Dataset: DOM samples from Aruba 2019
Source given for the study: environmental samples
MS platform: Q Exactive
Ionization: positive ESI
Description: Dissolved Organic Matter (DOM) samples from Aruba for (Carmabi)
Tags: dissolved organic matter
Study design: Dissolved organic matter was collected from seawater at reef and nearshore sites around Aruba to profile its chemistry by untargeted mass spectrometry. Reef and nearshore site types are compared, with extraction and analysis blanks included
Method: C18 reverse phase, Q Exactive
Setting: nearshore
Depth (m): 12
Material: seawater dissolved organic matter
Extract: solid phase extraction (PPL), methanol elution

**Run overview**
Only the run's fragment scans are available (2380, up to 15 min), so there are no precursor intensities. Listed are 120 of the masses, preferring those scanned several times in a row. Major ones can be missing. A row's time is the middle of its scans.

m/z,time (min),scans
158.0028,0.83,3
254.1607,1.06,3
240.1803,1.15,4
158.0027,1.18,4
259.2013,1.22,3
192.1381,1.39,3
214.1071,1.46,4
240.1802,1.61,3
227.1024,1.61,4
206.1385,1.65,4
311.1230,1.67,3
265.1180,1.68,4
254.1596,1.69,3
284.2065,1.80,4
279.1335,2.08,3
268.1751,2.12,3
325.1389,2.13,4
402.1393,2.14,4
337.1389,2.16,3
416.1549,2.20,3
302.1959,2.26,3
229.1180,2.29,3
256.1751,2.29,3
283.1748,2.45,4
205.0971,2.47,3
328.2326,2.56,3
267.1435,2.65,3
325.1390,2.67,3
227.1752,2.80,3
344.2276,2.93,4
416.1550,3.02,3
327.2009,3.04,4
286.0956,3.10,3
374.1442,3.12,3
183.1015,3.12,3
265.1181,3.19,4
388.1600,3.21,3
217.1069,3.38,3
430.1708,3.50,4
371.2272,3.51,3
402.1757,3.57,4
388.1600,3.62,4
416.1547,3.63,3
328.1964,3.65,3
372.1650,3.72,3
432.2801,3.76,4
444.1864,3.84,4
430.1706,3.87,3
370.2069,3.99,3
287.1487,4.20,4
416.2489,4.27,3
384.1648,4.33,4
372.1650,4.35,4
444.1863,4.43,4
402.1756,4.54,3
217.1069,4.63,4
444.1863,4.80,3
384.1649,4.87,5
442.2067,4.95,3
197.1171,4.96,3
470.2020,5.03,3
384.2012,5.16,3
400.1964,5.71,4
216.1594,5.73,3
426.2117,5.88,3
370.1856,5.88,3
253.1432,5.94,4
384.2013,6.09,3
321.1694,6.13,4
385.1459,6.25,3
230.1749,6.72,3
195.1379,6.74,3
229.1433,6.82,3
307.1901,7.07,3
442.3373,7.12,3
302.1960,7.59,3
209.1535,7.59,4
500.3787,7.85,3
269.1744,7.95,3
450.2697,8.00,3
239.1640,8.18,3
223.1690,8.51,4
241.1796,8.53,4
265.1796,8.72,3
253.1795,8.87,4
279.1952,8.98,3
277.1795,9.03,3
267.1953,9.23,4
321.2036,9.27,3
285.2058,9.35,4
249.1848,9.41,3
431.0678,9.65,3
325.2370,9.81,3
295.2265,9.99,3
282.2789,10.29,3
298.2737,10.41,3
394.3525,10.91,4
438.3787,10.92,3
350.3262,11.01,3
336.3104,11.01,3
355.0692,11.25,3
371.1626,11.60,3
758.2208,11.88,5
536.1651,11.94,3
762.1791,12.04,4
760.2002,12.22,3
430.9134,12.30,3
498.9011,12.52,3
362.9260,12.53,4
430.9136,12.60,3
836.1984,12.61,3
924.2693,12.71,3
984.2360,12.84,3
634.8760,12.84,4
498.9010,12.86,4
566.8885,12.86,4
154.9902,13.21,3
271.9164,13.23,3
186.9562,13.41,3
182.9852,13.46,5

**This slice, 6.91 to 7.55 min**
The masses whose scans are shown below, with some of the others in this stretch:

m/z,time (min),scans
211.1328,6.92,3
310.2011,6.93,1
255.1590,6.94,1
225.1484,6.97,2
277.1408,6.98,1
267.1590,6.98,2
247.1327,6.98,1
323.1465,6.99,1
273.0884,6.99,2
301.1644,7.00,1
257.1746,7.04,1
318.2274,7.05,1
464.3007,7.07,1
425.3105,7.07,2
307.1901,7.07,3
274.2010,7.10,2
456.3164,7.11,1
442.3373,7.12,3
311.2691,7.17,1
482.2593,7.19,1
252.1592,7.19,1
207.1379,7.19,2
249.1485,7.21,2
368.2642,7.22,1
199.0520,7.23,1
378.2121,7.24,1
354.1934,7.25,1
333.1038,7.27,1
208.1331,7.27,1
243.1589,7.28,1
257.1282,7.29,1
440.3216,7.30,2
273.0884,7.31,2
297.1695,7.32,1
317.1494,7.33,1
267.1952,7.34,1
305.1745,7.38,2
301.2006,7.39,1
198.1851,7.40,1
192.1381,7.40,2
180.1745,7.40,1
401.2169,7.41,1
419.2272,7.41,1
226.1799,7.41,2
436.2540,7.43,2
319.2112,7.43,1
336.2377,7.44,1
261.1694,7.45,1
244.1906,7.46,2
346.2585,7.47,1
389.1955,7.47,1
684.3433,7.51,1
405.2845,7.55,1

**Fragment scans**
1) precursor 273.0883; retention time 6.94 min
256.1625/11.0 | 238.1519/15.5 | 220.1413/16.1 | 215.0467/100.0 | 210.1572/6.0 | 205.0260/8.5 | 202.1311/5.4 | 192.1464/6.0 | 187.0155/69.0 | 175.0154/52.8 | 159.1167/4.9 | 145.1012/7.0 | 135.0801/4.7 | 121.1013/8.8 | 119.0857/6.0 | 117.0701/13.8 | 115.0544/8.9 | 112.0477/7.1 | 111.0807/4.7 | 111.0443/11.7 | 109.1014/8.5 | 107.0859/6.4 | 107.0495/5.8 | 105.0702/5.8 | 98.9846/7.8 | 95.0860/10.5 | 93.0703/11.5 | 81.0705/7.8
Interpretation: Best ion formula, uncertain: C12H18O5P+. Confidence 0.78.
Peak assignments:
- 81.0705: C6H9+ (C6H9O5P lost)
- 93.0703: C7H9+ (C5H9O5P lost)
- 95.0860: C7H11+ (C5H7O5P lost)
- 98.9846: H4O4P+ (C12H14O lost)
- 105.0702: C8H9+ (C4H9O5P lost)
- 107.0495: C7H7O+ (C5H11O4P lost)
- 107.0859: C8H11+ (C4H7O5P lost)
- 109.1014: C8H13+ (C4H5O5P lost)
- 111.0443: C6H7O2+ (C6H11O3P lost)
- 111.0807: C7H11O+ (C5H7O4P lost)
- 115.0544: C9H7+
- 117.0701: C9H9+ (C3H9O5P lost)
- 119.0857: C9H11+ (C3H7O5P lost)
- 121.1013: C9H13+ (C3H5O5P lost)
- 135.0801: C9H11O+ (C3H7O4P lost)
- 145.1012: C11H13+ (CH5O5P lost)
- 175.0154: C6H8O4P+ (C6H10O lost)
- 187.0155: C7H8O4P+ (C5H10O lost)
- 205.0260: C7H10O5P+ (C5H8 lost)
- 215.0467: C9H12O4P+ (C3H6O lost)

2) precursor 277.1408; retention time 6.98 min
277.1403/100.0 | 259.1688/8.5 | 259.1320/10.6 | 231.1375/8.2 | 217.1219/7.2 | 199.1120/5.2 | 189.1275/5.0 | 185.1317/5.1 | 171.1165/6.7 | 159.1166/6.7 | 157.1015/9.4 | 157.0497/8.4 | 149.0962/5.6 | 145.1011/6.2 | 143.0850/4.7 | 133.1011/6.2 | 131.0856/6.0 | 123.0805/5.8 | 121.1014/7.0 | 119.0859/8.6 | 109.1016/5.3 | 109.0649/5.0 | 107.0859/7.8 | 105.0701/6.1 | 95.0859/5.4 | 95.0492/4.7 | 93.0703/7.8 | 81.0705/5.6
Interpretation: Best ion formula, uncertain: C14H22NaO4+. Confidence 0.59.
Peak assignments:
- 81.0705: C6H9+ (C8H13NaO4 lost)
- 93.0703: C7H9+ (C7H13NaO4 lost)
- 95.0492: C6H7O+ (C8H15NaO3 lost)
- 95.0859: C7H11+ (C7H11NaO4 lost)
- 105.0701: C8H9+ (C6H13NaO4 lost)
- 107.0859: C8H11+ (C6H11NaO4 lost)
- 109.0649: C7H9O+ (C7H13NaO3 lost)
- 109.1016: C8H13+ (C6H9NaO4 lost)
- 119.0859: C9H11+ (C5H11NaO4 lost)
- 121.1014: C9H13+ (C5H9NaO4 lost)
- 123.0805: C8H11O+ (C6H11NaO3 lost)
- 131.0856: C10H11+
- 133.1011: C10H13+ (C4H9NaO4 lost)
- 143.0850: C11H11+
- 145.1011: C11H13+
- 149.0962: C10H13O+ (C4H9NaO3 lost)
- 157.0497: C7H9O4+ (C7H13Na lost)
- 157.1015: C12H13+
- 159.1166: C12H15+
- 171.1165: C13H15+
- 189.1275: C13H17O+
- 199.1120: C14H15O+
- 217.1219: C14H17O2+
- 277.1403: C14H22NaO4+ precursor

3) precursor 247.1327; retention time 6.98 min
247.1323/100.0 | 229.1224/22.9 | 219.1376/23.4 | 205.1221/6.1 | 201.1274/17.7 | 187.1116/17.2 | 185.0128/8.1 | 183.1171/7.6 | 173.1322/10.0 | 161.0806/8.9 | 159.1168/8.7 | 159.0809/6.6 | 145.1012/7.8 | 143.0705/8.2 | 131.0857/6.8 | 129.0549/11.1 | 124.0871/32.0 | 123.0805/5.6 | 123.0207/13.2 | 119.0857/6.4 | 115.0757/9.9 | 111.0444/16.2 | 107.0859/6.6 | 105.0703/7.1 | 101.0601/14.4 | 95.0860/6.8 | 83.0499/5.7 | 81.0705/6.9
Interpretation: Ion formula C15H19O3+; adduct and structure open. Confidence 1.00.
Peak assignments:
- 81.0705: C6H9+ (C9H10O3 lost)
- 83.0499: C5H7O+ (C10H12O2 lost)
- 95.0860: C7H11+ (C8H8O3 lost)
- 101.0601: C5H9O2+ (C10H10O lost)
- 105.0703: C8H9+ (C7H10O3 lost)
- 107.0859: C8H11+ (C7H8O3 lost)
- 111.0444: C6H7O2+ (C9H12O lost)
- 115.0757: C6H11O2+ (C9H8O lost)
- 119.0857: C9H11+ (C6H8O3 lost)
- 123.0805: C8H11O+ (C7H8O2 lost)
- 129.0549: C6H9O3+ (C9H10 lost)
- 131.0857: C10H11+ (C5H8O3 lost)
- 143.0705: C7H11O3+ (C8H8 lost)
- 145.1012: C11H13+ (C4H6O3 lost)
- 159.0809: C11H11O+ (C4H8O2 lost)
- 159.1168: C12H15+ (C3H4O3 lost)
- 173.1322: C13H17+ (C2H2O3 lost)
- 183.1171: C14H15+ (CH2O2 + H2O lost)
- 187.1116: C13H15O+ (C2H4O2 lost)
- 201.1274: C14H17O+ (CH2O2 lost)
- 205.1221: C13H17O2+ (C2H2O lost)
- 219.1376: C14H19O2+ (CO lost)
- 229.1224: C15H17O2+ (H2O lost)
- 247.1323: C15H19O3+ precursor

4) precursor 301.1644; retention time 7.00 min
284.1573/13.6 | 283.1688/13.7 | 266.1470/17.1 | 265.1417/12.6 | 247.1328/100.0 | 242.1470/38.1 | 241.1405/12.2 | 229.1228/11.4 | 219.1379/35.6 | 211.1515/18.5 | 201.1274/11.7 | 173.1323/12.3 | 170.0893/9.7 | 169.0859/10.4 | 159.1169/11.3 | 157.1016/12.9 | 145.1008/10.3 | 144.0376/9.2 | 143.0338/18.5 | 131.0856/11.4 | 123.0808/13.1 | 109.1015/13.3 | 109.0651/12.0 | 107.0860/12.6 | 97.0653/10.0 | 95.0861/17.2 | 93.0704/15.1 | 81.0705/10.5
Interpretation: C15H25O6+; most likely C15H24O6 as [M+H]+. No structure assigned. Confidence 0.82.
Peak assignments:
- 81.0705: C6H9+
- 93.0704: C7H9+
- 95.0861: C7H11+
- 97.0653: C6H9O+
- 107.0860: C8H11+ (C7H14O6 lost)
- 109.0651: C7H9O+ (C8H16O5 lost)
- 109.1015: C8H13+ (C7H12O6 lost)
- 123.0808: C8H11O+ (C7H14O5 lost)
- 131.0856: C10H11+
- 143.0338: C6H7O4+ (C9H18O2 lost)
- 145.1008: C11H13+
- 157.1016: C12H13+
- 159.1169: C12H15+
- 169.0859: C9H13O3+ (C6H12O3 lost)
- 173.1323: C13H17+
- 201.1274: C14H17O+
- 219.1379: C14H19O2+
- 229.1228: C15H17O2+
- 247.1328: C15H19O3+ (3 H2O lost)

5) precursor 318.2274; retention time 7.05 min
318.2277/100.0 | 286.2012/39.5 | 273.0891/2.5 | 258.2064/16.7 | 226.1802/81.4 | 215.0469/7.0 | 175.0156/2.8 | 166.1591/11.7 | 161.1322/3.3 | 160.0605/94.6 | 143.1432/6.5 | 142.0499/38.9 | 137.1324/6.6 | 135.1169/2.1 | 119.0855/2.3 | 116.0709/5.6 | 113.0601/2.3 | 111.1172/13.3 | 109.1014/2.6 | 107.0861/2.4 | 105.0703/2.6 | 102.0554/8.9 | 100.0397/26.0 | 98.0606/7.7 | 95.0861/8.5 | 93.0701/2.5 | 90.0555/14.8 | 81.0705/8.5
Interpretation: Best ion formula, uncertain: C16H32NO5+. Confidence 0.61.
Peak assignments:
- 81.0705: C6H9+
- 90.0555: C3H8NO2+
- 95.0861: C7H11+
- 98.0606: C5H8NO+
- 100.0397: C4H6NO2+
- 102.0554: C4H8NO2+
- 111.1172: C8H15+
- 116.0709: C5H10NO2+
- 137.1324: C10H17+ (C6H15NO5 lost)
- 142.0499: C6H8NO3+
- 143.1432: C9H19O+ (C7H13NO4 lost)
- 160.0605: C6H10NO4+ (C10H22O lost)
- 166.1591: C11H20N+ (C5H12O5 lost)
- 226.1802: C13H24NO2+ (C3H8O3 lost)
- 258.2064: C14H28NO3+ (C2H4O2 lost)
- 286.2012: C15H28NO4+ (CH4O lost)
- 318.2277: C16H32NO5+ precursor

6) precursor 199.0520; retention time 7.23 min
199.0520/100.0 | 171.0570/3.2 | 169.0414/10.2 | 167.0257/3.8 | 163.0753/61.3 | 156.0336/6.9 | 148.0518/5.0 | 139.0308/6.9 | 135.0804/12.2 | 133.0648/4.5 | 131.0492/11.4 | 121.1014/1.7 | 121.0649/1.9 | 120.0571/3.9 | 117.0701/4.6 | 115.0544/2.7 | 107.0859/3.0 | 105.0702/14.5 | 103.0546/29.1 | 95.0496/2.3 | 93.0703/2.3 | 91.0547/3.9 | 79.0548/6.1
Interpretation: Ion formula C10H12ClO2+; adduct and structure open. Confidence 0.99.
Peak assignments:
- 79.0548: C6H7+ (C4H5ClO2 lost)
- 91.0547: C7H7+ (C3H5ClO2 lost)
- 103.0546: C8H7+ (C2H5ClO2 lost)
- 105.0702: C8H9+ (C2H3ClO2 lost)
- 107.0859: C8H11+ (C2HClO2 lost)
- 115.0544: C9H7+
- 117.0701: C9H9+ (CH3ClO2 lost)
- 131.0492: C9H7O+
- 133.0648: C9H9O+ (CH3ClO lost)
- 135.0804: C9H11O+ (CHClO lost)
- 139.0308: C8H8Cl+ (C2H4O2 lost)
- 156.0336: C8H9ClO+•
- 163.0753: C10H11O2+ (HCl lost)
- 167.0257: C9H8ClO+ (CH4O lost)
- 169.0414: C9H10ClO+ (CH2O lost)
- 171.0570: C9H12ClO+ (CO lost)
- 199.0520: C10H12ClO2+ precursor

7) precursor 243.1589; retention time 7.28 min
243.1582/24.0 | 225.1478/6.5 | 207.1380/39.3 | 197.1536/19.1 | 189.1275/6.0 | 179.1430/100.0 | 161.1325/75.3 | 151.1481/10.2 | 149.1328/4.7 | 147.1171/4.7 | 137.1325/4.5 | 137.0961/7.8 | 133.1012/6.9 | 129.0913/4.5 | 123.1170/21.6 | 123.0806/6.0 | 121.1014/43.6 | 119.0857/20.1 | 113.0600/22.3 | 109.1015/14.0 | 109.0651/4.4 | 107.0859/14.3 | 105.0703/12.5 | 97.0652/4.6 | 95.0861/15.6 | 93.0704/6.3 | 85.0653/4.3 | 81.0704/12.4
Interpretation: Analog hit: Dodecanedioic acid | O=C(O)CCCCCCCCCCC(=O)O | [M+H]+ | delta +12.0000 | +C. Formula C13H22O4, [M+H]+. Treat the relationship as a lead only.
Peak assignments:
- 81.0704: C6H9+ (C7H14O4 lost)
- 85.0653: C5H9O+ (C8H14O3 lost)
- 93.0704: C7H9+ (C6H14O4 lost)
- 95.0861: C7H11+ (C6H12O4 lost)
- 97.0652: C6H9O+ (C7H14O3 lost)
- 105.0703: C8H9+
- 107.0859: C8H11+ (C5H12O4 lost)
- 109.0651: C7H9O+ (C6H14O3 lost)
- 109.1015: C8H13+ (C5H10O4 lost)
- 113.0600: C6H9O2+ (C7H14O2 lost)
- 119.0857: C9H11+
- 121.1014: C9H13+ (C4H10O4 lost)
- 123.0806: C8H11O+ (C5H12O3 lost)
- 123.1170: C9H15+ (C4H8O4 lost)
- 129.0913: C7H13O2+ (C6H10O2 lost)
- 133.1012: C10H13+
- 137.0961: C9H13O+ (C4H10O3 lost)
- 137.1325: C10H17+ (C3H6O4 lost)
- 147.1171: C11H15+
- 149.1328: C11H17+ (C2H6O4 lost)
- 161.1325: C12H17+
- 179.1430: C12H19O+ (CH2O2 + H2O lost)
- 189.1275: C13H17O+ (3 H2O lost)
- 197.1536: C12H21O2+ (CH2O2 lost)
- 207.1380: C13H19O2+ (2 H2O lost)
- 243.1582: C13H23O4+ precursor

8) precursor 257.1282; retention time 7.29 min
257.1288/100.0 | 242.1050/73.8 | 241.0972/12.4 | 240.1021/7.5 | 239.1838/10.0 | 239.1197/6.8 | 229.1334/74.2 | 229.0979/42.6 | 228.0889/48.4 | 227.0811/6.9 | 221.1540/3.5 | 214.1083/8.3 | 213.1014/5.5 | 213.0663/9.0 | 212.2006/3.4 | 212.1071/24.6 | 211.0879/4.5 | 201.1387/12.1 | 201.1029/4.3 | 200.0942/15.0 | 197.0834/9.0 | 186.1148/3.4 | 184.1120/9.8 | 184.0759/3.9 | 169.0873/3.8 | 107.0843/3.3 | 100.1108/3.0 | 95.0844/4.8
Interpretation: Ion formula C15H17N2O2+; adduct and structure open. Possibly formed in the source. Confidence 1.00.
Peak assignments:
- 184.0759: C12H10NO+ (C3H7NO lost)
- 184.1120: C13H14N+ (C2H3NO2 lost)
- 197.0834: C13H11NO+•
- 200.0942: C12H12N2O+•
- 201.1029: C12H13N2O+ (C3H4O lost)
- 201.1387: C13H17N2+ (C2O2 lost)
- 212.1071: C14H14NO+ (CH3NO lost)
- 213.0663: C12H9N2O2+ (C3H8 lost)
- 227.0811: C13H11N2O2+ (C2H6 lost)
- 228.0889: C13H12N2O2+•
- 229.0979: C13H13N2O2+ (C2H4 lost)
- 229.1334: C14H17N2O+ (CO lost)
- 240.1021: C15H14NO2+ (NH3 lost)
- 241.0972: C14H13N2O2+ (CH4 lost)
- 242.1050: C14H14N2O2+•
- 257.1288: C15H17N2O2+ precursor

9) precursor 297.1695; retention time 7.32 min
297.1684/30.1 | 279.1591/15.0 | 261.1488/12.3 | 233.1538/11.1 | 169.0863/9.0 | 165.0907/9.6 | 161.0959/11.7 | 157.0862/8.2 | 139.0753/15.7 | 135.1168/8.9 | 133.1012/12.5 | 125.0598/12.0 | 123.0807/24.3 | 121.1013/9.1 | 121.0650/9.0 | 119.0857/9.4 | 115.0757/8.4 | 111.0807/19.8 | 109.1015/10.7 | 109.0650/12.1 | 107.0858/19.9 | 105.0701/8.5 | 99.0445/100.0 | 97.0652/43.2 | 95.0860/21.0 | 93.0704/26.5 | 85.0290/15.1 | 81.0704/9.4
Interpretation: Ion formula C16H25O5+; adduct and structure open. Confidence 0.97.
Peak assignments:
- 81.0704: C6H9+
- 85.0290: C4H5O2+
- 93.0704: C7H9+
- 95.0860: C7H11+
- 97.0652: C6H9O+
- 99.0445: C5H7O2+ (C11H18O3 lost)
- 105.0701: C8H9+ (C8H16O5 lost)
- 107.0858: C8H11+ (C8H14O5 lost)
- 109.0650: C7H9O+ (C9H16O4 lost)
- 109.1015: C8H13+ (C8H12O5 lost)
- 111.0807: C7H11O+ (C9H14O4 lost)
- 115.0757: C6H11O2+ (C10H14O3 lost)
- 119.0857: C9H11+ (C7H14O5 lost)
- 121.0650: C8H9O+ (C8H16O4 lost)
- 121.1013: C9H13+ (C7H12O5 lost)
- 123.0807: C8H11O+ (C8H14O4 lost)
- 125.0598: C7H9O2+ (C9H16O3 lost)
- 133.1012: C10H13+ (C6H12O5 lost)
- 135.1168: C10H15+ (C6H10O5 lost)
- 139.0753: C8H11O2+ (C8H14O3 lost)
- 157.0862: C8H13O3+ (C8H12O2 lost)
- 161.0959: C11H13O+ (C5H12O4 lost)
- 165.0907: C10H13O2+ (C6H12O3 lost)
- 169.0863: C9H13O3+ (C7H12O2 lost)
- 233.1538: C15H21O2+ (CH2O2 + H2O lost)
- 261.1488: C16H21O3+ (2 H2O lost)
- 279.1591: C16H23O4+ (H2O lost)
- 297.1684: C16H25O5+ precursor

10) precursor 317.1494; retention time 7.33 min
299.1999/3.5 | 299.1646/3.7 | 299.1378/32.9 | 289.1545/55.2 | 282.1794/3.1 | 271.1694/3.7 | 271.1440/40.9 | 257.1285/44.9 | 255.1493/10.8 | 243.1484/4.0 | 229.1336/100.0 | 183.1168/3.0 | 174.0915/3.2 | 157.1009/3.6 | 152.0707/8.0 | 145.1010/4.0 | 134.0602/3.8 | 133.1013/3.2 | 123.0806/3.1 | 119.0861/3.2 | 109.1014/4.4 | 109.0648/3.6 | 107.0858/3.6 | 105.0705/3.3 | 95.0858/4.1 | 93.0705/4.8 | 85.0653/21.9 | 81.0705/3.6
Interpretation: C17H21N2O4+; most likely C17H20N2O4 as [M+H]+. No structure assigned. Confidence 0.83.
Peak assignments:
- 85.0653: C5H9O+
- 93.0705: C7H9+
- 95.0858: C7H11+
- 109.1014: C8H13+
- 152.0707: C8H10NO2+ (C9H11NO2 lost)
- 229.1336: C14H17N2O+ (C3H4O3 lost)
- 255.1493: C16H19N2O+ (CH2O3 lost)
- 257.1285: C15H17N2O2+ (C2H4O2 lost)
- 271.1440: C16H19N2O2+ (CH2O2 lost)
- 289.1545: C16H21N2O3+ (CO lost)
Structure candidates for C17H20N2O4 [M+H]+, most likely first:
- CCC1=C(C)C(=O)NC1=Cc1[nH]c(C=O)c(CCC(=O)O)c1C (in silico) 0.11
- CCC1=C(C)C(=Cc2[nH]c(C=O)c(CCC(=O)O)c2C)NC1=O (in silico) 0.05
- something else 0.84

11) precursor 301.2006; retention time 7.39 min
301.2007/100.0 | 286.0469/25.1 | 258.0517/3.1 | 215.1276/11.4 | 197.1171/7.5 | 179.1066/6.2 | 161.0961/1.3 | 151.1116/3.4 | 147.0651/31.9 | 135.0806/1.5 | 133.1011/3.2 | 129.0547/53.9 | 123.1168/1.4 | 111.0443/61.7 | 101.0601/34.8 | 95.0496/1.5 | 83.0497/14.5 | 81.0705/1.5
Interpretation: Ion formula C16H29O5+; adduct and structure open. Confidence 0.97.
Peak assignments:
- 83.0497: C5H7O+
- 101.0601: C5H9O2+
- 111.0443: C6H7O2+ (C10H22O3 lost)
- 129.0547: C6H9O3+ (C10H20O2 lost)
- 133.1011: C10H13+
- 147.0651: C6H11O4+ (C10H18O lost)
- 151.1116: C10H15O+ (C6H14O4 lost)
- 197.1171: C11H17O3+ (C5H12O2 lost)
- 215.1276: C11H19O4+ (C5H10O lost)
- 301.2007: C16H29O5+ precursor

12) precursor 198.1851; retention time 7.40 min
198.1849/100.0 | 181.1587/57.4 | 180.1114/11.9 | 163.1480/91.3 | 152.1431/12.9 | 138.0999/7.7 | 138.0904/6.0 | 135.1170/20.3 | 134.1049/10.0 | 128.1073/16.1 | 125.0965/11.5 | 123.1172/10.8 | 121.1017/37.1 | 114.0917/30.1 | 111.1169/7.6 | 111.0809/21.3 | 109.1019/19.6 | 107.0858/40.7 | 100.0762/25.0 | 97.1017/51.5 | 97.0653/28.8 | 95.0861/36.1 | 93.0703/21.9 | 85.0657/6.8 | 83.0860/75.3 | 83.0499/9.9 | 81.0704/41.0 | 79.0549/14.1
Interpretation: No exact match. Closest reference: 3-hydroxylauric acid, CCCCCCCCCC(O)CC(=O)O ([M+H-H2O]+ 199.1693), shifted by -0.9840 (+HN -O). That gives C12H24NO+. Likely change: O replaced by NH (such as acid to amide). The link is tentative.
Peak assignments:
- 79.0549: C6H7+
- 81.0704: C6H9+ (C6H15NO lost)
- 83.0499: C5H7O+ (C7H17N lost)
- 83.0860: C6H11+ (C6H13NO lost)
- 85.0657: C5H9O+ (C7H15N lost)
- 93.0703: C7H9+
- 95.0861: C7H11+ (C5H13NO lost)
- 97.0653: C6H9O+ (C6H15N lost)
- 97.1017: C7H13+ (C5H11NO lost)
- 100.0762: C5H10NO+ (C7H14 lost)
- 107.0858: C8H11+
- 109.1019: C8H13+ (C4H11NO lost)
- 111.0809: C7H11O+ (C5H13N lost)
- 111.1169: C8H15+ (C4H9NO lost)
- 114.0917: C6H12NO+ (C6H12 lost)
- 121.1017: C9H13+
- 123.1172: C9H15+ (C3H9NO lost)
- 125.0965: C8H13O+ (C4H11N lost)
- 128.1073: C7H14NO+ (C5H10 lost)
- 135.1170: C10H15+
- 163.1480: C12H19+ (H2O + NH3 lost)
- 181.1587: C12H21O+ (NH3 lost)
- 198.1849: C12H24NO+ precursor

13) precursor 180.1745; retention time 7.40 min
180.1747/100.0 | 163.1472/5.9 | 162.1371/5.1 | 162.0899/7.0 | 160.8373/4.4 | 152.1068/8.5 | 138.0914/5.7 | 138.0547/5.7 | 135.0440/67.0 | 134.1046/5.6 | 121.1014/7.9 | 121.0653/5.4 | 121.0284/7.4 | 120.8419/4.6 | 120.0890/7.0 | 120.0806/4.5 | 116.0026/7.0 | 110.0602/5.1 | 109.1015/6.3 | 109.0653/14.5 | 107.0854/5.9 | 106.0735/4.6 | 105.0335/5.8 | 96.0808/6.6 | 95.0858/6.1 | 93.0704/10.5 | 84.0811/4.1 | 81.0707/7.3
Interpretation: Ion formula C12H22N+; adduct and structure open. Possibly formed in the source.

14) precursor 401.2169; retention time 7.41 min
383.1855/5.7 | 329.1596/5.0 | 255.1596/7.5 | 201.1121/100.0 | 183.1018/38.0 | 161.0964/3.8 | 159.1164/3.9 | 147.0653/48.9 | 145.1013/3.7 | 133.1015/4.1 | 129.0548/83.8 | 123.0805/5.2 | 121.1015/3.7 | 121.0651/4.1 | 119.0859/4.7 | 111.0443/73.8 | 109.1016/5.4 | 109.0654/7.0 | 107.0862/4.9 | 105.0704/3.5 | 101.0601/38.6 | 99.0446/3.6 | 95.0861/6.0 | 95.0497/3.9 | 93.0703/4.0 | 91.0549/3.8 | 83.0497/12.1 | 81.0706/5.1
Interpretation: Ion formula C20H33O8+; adduct and structure open. Confidence 1.00.
Peak assignments:
- 81.0706: C6H9+
- 83.0497: C5H7O+
- 93.0703: C7H9+
- 95.0861: C7H11+
- 101.0601: C5H9O2+
- 107.0862: C8H11+
- 109.0654: C7H9O+
- 109.1016: C8H13+
- 111.0443: C6H7O2+
- 119.0859: C9H11+
- 121.0651: C8H9O+
- 123.0805: C8H11O+
- 129.0548: C6H9O3+
- 133.1015: C10H13+
- 147.0653: C6H11O4+
- 183.1018: C10H15O3+
- 201.1121: C10H17O4+
- 255.1596: C14H23O4+ (C6H10O4 lost)
- 329.1596: C16H25O7+ (C4H8O lost)

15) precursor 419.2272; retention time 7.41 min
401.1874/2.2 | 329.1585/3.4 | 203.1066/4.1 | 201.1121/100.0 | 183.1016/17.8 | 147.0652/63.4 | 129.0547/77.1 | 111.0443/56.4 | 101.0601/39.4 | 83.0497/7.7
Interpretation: Level 3: C20H34O9 | [M+H]+ | (AA-BD)2 linear or isomer | O=C(O)CCCCC(=O)OCCCCOC(=O)CCCCC(=O)OCCCCO.
Peak assignments:
- 83.0497: C5H7O+
- 101.0601: C5H9O2+
- 111.0443: C6H7O2+
- 129.0547: C6H9O3+
- 147.0652: C6H11O4+
- 183.1016: C10H15O3+
- 201.1121: C10H17O4+

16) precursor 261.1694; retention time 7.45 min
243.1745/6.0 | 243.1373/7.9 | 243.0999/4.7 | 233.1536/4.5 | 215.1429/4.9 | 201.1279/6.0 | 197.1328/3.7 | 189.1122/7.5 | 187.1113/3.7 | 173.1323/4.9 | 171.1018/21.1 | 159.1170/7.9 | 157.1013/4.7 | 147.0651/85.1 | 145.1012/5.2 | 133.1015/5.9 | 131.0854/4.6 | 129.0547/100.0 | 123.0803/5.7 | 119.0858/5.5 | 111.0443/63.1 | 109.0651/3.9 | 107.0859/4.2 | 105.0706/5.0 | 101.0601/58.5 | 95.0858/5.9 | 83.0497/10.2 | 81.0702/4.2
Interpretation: C13H25O5+; most likely C13H24O5 as [M+H]+. No structure assigned. Confidence 0.99.
Peak assignments:
- 81.0702: C6H9+ (C7H16O5 lost)
- 83.0497: C5H7O+ (C8H18O4 lost)
- 95.0858: C7H11+ (C6H14O5 lost)
- 101.0601: C5H9O2+ (C8H16O3 lost)
- 105.0706: C8H9+
- 107.0859: C8H11+
- 111.0443: C6H7O2+
- 119.0858: C9H11+
- 123.0803: C8H11O+
- 129.0547: C6H9O3+ (C7H16O2 lost)
- 131.0854: C10H11+
- 133.1015: C10H13+
- 145.1012: C11H13+
- 147.0651: C6H11O4+ (C7H14O lost)
- 157.1013: C12H13+
- 159.1170: C12H15+
- 171.1018: C9H15O3+ (C4H10O2 lost)
- 189.1122: C9H17O4+ (C4H8O lost)

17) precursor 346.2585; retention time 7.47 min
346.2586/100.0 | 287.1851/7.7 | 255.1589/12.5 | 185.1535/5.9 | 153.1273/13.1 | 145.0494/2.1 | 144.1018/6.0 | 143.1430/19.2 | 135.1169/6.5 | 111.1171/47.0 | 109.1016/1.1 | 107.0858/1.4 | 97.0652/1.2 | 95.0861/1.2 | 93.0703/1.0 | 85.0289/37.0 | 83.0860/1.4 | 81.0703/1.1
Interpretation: Level 3: CAR 11:0;O | C18H35NO5 | [M+H]+.
Peak assignments:
- 85.0289: C4H5O2+
- 111.1171: C8H15+
- 135.1169: C10H15+
- 143.1430: C9H19O+
- 144.1018: C7H14NO2+
- 145.0494: C6H9O4+
- 153.1273: C10H17O+ (C8H19NO4 lost)
- 185.1535: C11H21O2+ (C7H15NO3 lost)
- 287.1851: C15H27O5+ (C3H9N lost)
- 346.2586: C18H36NO5+ precursor

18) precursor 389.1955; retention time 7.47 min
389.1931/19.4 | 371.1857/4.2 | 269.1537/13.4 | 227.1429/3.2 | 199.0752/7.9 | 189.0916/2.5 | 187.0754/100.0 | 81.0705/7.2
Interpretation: Ion formula C22H29O6+; adduct and structure open. Confidence 1.00.
Peak assignments:
- 81.0705: C6H9+
- 187.0754: C12H11O2+
- 199.0752: C13H11O2+ (C9H18O4 lost)
- 269.1537: C18H21O2+ (C4H8O4 lost)
- 371.1857: C22H27O5+ (H2O lost)
- 389.1931: C22H29O6+ precursor

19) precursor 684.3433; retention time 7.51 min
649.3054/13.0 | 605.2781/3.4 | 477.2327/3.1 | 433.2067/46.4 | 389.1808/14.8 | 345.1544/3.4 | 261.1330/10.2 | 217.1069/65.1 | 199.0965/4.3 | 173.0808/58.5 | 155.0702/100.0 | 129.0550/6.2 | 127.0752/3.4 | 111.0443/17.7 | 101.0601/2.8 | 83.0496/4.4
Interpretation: C30H54NO16+; most likely C30H50O16 as [M+NH4]+. No structure assigned. Confidence 0.96.
Peak assignments:
- 83.0496: C5H7O+
- 111.0443: C6H7O2+
- 129.0550: C6H9O3+
- 155.0702: C8H11O3+
- 173.0808: C8H13O4+
- 199.0965: C10H15O4+
- 217.1069: C10H17O5+
- 261.1330: C12H21O6+
- 389.1808: C18H29O9+
- 433.2067: C20H33O10+
- 649.3054: C30H49O15+ (H2O + NH3 lost)

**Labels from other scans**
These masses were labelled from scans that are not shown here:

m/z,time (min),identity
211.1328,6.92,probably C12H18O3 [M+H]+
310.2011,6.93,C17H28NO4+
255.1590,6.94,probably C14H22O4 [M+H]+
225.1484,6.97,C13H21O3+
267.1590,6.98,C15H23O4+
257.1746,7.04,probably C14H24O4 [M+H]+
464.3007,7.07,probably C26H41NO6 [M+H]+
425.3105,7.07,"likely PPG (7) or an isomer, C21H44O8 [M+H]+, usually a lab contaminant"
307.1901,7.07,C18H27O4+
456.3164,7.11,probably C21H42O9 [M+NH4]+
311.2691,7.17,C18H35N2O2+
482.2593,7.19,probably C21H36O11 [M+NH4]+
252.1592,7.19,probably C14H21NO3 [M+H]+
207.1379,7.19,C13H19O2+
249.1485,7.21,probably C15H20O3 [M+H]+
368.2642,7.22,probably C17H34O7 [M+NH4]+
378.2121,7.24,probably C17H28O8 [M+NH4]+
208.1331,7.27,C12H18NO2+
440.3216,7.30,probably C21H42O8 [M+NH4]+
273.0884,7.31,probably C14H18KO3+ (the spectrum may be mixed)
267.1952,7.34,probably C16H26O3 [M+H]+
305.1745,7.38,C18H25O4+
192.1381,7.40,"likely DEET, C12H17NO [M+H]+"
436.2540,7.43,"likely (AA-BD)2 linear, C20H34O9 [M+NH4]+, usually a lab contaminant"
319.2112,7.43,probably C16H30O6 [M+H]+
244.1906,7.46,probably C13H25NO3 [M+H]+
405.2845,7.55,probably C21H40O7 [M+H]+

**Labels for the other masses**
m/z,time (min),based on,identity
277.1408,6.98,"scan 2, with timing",probably [M+Na]+ of the molecule that gives 255.1590 (C14H22O4)
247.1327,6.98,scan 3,C15H19O3+
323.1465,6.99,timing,probably [M+Na]+ of the molecule that gives 301.1644 (C15H24O6)
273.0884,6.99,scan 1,tentatively C12H18O5P+
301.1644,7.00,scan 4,probably C15H24O6 [M+H]+
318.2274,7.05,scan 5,tentatively C16H32NO5+
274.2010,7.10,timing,probably [M+NH4]+ of the molecule that gives 257.1746 (C14H24O4)
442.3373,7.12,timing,"probably [M+NH4]+ of the molecule that gives 425.3105 (likely PPG (7) or an isomer), usually a lab contaminant"
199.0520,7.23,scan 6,C10H12ClO2+
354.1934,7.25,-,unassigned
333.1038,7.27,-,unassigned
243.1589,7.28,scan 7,probably C13H22O4 [M+H]+
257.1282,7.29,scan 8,C15H17N2O2+
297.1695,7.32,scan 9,C16H25O5+
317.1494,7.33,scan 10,probably C17H20N2O4 [M+H]+
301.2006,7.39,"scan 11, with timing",probably [M+H-H2O]+ of the molecule that gives 319.2112 (C16H30O6)
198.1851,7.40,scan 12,C12H24NO+
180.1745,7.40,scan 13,probably C12H22N+
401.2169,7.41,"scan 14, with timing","probably [M+H-H2O]+ of the molecule that gives 436.2540 (likely (AA-BD)2 linear), usually a lab contaminant"
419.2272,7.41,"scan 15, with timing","probably [M+H]+ of the molecule that gives 436.2540 (likely (AA-BD)2 linear), usually a lab contaminant"
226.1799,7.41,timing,probably [M+H-H2O]+ of the molecule that gives 244.1906 (C13H25NO3)
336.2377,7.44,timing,probably [M+NH4]+ of the molecule that gives 319.2112 (C16H30O6)
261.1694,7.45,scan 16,probably C13H24O5 [M+H]+
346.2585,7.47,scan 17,"CAR 11:0;O, C18H35NO5 [M+H]+"
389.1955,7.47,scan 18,C22H29O6+
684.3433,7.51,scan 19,probably C30H50O16 [M+NH4]+

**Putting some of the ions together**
- At 6.94 min, 2 masses probably come from one molecule, C14H22O4: 255.1590 [M+H]+ and 277.1408 [M+Na]+.
- At 7.00 min, 2 masses probably come from one molecule, C15H24O6: 301.1644 [M+H]+ and 323.1465 [M+Na]+.
- At 7.04 min, 2 masses probably come from one molecule, C14H24O4: 257.1746 [M+H]+ and 274.2010 [M+NH4]+.
- At 7.07 min, 2 masses probably come from one molecule, likely PPG (7) or an isomer (C21H44O8), usually a lab contaminant: 425.3105 [M+H]+ and 442.3373 [M+NH4]+.
- At 7.43 min, 3 masses probably come from one molecule, likely (AA-BD)2 linear (C20H34O9), usually a lab contaminant: 436.2540 [M+NH4]+, 419.2272 [M+H]+ and 401.2169 [M+H-H2O]+.
- At 7.43 min, 3 masses probably come from one molecule, C16H30O6: 319.2112 [M+H]+, 336.2377 [M+NH4]+ and 301.2006 [M+H-H2O]+.
- At 7.46 min, 2 masses probably come from one molecule, C13H25NO3: 244.1906 [M+H]+ and 226.1799 [M+H-H2O]+.